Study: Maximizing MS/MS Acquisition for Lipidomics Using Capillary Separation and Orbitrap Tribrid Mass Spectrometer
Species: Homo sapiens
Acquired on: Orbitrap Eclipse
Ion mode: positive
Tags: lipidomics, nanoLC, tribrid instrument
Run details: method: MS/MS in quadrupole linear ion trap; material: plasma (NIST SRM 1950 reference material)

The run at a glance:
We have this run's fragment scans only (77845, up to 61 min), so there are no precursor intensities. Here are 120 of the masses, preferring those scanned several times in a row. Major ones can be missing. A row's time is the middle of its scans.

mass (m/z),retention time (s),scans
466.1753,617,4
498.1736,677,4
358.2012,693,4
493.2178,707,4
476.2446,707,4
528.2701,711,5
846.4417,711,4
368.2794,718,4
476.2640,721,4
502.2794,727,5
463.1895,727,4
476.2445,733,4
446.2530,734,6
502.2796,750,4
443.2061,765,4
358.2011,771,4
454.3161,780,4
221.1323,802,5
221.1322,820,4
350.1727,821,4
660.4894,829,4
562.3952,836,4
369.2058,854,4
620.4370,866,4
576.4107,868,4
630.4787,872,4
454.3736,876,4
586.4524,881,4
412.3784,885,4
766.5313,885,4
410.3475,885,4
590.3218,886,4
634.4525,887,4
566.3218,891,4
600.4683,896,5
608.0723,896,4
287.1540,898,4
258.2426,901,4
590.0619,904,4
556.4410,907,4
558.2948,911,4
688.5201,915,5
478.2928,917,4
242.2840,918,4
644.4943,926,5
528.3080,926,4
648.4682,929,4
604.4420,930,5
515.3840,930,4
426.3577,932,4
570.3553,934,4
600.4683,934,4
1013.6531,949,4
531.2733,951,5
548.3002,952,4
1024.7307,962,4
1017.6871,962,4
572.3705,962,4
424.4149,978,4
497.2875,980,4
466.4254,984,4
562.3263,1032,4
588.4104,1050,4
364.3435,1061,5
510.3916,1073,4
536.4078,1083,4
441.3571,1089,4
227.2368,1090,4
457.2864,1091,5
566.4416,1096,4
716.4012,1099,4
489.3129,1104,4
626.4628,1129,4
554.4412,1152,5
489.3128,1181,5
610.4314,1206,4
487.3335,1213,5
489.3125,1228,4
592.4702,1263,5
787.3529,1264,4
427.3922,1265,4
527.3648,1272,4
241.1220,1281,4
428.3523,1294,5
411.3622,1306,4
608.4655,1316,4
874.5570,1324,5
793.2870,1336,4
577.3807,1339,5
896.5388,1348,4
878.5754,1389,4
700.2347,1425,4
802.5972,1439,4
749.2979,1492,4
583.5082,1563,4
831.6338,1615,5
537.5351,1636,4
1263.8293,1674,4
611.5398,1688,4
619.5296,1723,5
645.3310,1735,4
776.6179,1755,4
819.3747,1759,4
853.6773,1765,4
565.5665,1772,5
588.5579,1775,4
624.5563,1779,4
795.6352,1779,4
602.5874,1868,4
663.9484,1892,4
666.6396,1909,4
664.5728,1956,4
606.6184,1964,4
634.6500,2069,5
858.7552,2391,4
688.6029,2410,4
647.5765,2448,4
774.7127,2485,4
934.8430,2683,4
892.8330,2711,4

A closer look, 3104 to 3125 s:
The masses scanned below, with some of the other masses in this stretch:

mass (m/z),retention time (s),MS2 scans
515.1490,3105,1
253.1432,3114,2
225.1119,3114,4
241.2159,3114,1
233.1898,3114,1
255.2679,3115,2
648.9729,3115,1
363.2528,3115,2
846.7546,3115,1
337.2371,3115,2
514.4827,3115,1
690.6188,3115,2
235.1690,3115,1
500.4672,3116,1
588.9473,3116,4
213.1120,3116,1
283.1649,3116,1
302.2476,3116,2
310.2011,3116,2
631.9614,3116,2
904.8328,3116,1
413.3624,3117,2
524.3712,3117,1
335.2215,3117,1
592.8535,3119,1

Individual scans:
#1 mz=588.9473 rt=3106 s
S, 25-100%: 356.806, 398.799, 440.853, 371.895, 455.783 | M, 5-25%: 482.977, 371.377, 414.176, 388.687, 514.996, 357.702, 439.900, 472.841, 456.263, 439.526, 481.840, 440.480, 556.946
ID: Reads as inorganic or metal-containing ion. Confidence 0.65.

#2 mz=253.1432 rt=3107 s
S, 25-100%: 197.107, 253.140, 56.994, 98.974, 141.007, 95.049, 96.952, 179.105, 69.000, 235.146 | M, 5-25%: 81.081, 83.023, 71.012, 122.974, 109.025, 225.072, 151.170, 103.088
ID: Formula: undetermined. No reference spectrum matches.

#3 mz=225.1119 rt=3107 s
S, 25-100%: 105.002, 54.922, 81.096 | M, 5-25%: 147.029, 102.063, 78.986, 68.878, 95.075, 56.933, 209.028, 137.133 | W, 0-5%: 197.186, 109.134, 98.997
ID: Ion formula C12H17O4+; adduct and structure open. This scan alone may not settle the call.

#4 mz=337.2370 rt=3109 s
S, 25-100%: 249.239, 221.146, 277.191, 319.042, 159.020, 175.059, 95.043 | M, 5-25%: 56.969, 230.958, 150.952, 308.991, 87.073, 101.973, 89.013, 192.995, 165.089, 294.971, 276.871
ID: Best ion formula, uncertain: C20H33O4+. Some main peaks are unassigned, so the spectrum may be mixed.

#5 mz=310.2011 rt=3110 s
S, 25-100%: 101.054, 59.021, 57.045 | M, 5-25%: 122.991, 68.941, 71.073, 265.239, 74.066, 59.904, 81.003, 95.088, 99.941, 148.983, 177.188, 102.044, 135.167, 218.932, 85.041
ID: Best ion formula, uncertain: C17H28NO4+. Some main peaks are unassigned, so the spectrum may be mixed.

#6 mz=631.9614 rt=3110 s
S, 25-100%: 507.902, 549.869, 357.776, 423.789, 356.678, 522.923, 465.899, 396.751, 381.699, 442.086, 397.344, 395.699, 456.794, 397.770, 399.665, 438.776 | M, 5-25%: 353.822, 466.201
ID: Reads as inorganic or metal-containing ion. Confidence 0.65.

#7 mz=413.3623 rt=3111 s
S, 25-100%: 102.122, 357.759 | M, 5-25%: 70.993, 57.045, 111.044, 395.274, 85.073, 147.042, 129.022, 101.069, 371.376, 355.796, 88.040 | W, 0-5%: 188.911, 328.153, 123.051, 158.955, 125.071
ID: Formula: undetermined. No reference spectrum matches.

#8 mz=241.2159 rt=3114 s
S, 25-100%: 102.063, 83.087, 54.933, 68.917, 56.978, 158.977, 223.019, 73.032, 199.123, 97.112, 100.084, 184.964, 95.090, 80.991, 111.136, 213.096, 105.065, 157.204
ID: Formula: undetermined. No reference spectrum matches.

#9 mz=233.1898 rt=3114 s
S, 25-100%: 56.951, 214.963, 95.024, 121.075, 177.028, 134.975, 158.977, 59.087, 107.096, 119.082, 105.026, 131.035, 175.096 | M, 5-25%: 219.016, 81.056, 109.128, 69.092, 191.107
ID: Formula: undetermined. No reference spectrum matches.

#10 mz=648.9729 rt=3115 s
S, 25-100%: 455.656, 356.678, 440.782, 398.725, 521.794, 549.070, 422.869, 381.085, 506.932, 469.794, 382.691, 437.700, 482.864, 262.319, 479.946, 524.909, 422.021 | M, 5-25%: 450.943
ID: Reads as inorganic or metal-containing ion. Confidence 0.65.

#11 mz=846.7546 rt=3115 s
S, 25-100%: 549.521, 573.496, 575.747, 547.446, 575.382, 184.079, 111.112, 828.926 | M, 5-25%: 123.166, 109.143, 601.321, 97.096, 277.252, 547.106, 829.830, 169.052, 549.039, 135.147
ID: Ion formula C53H100NO6+; adduct and structure open. Some main peaks are unassigned, so the spectrum may be mixed.

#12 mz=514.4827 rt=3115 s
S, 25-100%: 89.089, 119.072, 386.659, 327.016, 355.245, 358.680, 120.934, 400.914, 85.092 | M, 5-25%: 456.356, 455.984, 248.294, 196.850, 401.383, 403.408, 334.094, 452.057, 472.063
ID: Best ion formula, uncertain: C31H64NO4+. Some main peaks are unassigned, so the spectrum may be mixed.

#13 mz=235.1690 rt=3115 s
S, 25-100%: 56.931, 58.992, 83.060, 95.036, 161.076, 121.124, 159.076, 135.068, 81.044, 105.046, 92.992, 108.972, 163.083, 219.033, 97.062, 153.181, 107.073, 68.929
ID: Formula: undetermined. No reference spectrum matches.

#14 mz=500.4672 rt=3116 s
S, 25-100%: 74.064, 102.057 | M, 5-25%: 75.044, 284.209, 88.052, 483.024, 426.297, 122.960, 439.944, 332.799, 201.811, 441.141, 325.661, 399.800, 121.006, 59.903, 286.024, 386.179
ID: Best ion formula, uncertain: C30H62NO4+. Some main peaks are unassigned, so the spectrum may be mixed.

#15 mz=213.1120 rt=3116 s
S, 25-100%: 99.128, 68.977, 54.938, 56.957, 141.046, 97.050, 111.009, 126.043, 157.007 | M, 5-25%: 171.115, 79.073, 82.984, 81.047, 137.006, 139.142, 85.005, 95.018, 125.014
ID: Formula: undetermined. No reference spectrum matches.

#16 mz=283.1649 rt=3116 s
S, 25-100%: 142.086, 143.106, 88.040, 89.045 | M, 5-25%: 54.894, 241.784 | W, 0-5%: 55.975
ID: Best ion formula, uncertain: C14H23N2O4+. This scan alone may not settle the call. Confidence 0.73.
Fragment ions: m/z 143.106 C8H15O2+ | m/z 142.086 C7H12NO2+ | m/z 88.040 C3H6NO2+

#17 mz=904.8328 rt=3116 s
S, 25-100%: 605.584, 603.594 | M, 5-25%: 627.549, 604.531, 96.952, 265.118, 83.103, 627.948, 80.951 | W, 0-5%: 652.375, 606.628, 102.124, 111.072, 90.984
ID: Best ion formula, uncertain: C57H110NO6+. Confidence 0.85. Class: Glycerolipids.
Fragment ions: m/z 605.584 C40H77O3+

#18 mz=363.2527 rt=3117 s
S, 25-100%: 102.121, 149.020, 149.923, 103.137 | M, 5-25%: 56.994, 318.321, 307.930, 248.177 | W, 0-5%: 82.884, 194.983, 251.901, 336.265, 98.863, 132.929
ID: Ion formula C22H35O4+; adduct and structure open. This scan alone may not settle the call. Some main peaks are unassigned, so the spectrum may be mixed.

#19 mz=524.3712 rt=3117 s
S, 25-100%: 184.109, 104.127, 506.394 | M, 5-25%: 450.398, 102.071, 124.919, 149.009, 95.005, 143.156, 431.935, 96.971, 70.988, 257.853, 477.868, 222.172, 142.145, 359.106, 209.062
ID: Best ion formula, uncertain: C26H55NO7P+.

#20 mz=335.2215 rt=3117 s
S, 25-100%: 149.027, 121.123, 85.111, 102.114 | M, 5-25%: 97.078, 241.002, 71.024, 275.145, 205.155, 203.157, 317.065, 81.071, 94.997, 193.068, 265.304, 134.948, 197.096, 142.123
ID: Best ion formula, uncertain: C20H31O4+.

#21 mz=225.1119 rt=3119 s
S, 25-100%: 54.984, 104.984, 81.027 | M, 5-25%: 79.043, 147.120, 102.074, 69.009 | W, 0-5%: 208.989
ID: Best ion formula, uncertain: C12H17O4+. This scan alone may not settle the call. Some main peaks are unassigned, so the spectrum may be mixed.

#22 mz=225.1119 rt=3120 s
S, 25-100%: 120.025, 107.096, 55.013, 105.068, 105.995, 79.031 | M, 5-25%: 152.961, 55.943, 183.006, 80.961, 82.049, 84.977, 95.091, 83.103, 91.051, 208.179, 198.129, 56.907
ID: Best ion formula, uncertain: C12H17O4+. This scan alone may not settle the call. Some main peaks are unassigned, so the spectrum may be mixed.

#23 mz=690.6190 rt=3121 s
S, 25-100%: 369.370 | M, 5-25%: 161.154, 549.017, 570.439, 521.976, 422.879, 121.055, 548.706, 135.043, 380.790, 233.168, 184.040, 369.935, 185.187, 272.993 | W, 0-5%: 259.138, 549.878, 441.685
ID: Best ion formula, uncertain: C47H80NO2+.

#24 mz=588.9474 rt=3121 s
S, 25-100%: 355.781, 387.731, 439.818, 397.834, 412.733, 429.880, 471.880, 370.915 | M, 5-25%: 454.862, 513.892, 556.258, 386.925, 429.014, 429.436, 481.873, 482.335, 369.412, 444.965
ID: Reads as inorganic or metal-containing ion. Confidence 0.65.

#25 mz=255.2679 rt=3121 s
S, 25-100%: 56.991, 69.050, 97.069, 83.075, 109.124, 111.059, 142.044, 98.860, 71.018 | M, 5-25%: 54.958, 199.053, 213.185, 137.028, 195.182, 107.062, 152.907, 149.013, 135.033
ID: Formula: undetermined. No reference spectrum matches.

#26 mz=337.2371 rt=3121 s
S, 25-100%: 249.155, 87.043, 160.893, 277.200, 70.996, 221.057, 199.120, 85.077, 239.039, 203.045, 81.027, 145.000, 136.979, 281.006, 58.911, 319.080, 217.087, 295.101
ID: Best ion formula, uncertain: C20H33O4+. Some main peaks are unassigned, so the spectrum may be mixed.

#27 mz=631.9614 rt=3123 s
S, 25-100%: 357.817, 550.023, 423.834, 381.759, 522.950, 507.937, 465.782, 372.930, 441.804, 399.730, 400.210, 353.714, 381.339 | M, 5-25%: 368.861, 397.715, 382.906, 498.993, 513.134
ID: Reads as inorganic or metal-containing ion. Confidence 0.65.

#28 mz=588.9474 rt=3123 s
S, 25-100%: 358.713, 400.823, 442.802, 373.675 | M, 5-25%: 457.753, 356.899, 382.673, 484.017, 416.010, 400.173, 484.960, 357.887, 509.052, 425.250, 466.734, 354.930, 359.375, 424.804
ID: Reads as inorganic or metal-containing ion. Confidence 0.65.

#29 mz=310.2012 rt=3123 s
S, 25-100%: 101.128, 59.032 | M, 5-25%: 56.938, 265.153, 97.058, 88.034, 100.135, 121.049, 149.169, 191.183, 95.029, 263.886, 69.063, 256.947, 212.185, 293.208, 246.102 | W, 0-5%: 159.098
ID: Best ion formula, uncertain: C17H28NO4+. Some main peaks are unassigned, so the spectrum may be mixed.

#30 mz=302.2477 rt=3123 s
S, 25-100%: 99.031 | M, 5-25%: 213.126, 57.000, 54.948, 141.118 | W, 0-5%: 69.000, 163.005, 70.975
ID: Best ion formula, uncertain: C20H32NO+. Some main peaks are unassigned, so the spectrum may be mixed.

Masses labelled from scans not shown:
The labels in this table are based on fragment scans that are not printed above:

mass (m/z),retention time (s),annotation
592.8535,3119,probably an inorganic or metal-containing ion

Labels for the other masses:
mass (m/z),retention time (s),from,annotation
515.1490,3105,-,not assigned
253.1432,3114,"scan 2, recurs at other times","not assigned (perhaps background, or a peak's tail)"
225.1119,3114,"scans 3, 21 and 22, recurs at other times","probably C12H17O4+ (perhaps background, or a peak's tail)"
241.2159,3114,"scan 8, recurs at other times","not assigned (perhaps background, or a peak's tail)"
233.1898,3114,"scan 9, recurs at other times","not assigned (perhaps background, or a peak's tail)"
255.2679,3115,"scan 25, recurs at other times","not assigned (perhaps background, or a peak's tail)"
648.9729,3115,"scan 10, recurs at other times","probably an inorganic or metal-containing ion (perhaps background, or a peak's tail)"
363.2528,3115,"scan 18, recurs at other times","probably C22H35O4+ (the spectrum may be mixed) (perhaps background, or a peak's tail)"
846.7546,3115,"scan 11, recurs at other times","probably C53H100NO6+ (the spectrum may be mixed) (perhaps background, or a peak's tail)"
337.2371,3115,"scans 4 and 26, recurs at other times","tentatively C20H33O4+ (the spectrum may be mixed) (perhaps background, or a peak's tail)"
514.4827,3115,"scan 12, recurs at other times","tentatively C31H64NO4+ (the spectrum may be mixed) (perhaps background, or a peak's tail)"
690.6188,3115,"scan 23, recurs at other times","tentatively C47H80NO2+ (perhaps background, or a peak's tail)"
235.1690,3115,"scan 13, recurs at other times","not assigned (perhaps background, or a peak's tail)"
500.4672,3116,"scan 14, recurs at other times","tentatively C30H62NO4+ (the spectrum may be mixed) (perhaps background, or a peak's tail)"
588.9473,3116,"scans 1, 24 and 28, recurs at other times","probably an inorganic or metal-containing ion (perhaps background, or a peak's tail)"
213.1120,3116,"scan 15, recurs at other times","not assigned (perhaps background, or a peak's tail)"
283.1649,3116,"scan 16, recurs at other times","tentatively C14H23N2O4+ (perhaps background, or a peak's tail)"
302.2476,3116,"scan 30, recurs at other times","tentatively C20H32NO+ (the spectrum may be mixed) (perhaps background, or a peak's tail)"
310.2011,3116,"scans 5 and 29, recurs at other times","tentatively C17H28NO4+ (the spectrum may be mixed) (perhaps background, or a peak's tail)"
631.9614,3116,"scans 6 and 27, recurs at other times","probably an inorganic or metal-containing ion (perhaps background, or a peak's tail)"
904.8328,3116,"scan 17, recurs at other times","tentatively C57H110NO6+ (perhaps background, or a peak's tail)"
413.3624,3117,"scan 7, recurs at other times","not assigned (perhaps background, or a peak's tail)"
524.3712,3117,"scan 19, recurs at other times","tentatively C26H55NO7P+ (perhaps background, or a peak's tail)"
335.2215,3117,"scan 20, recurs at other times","tentatively C20H31O4+ (perhaps background, or a peak's tail)"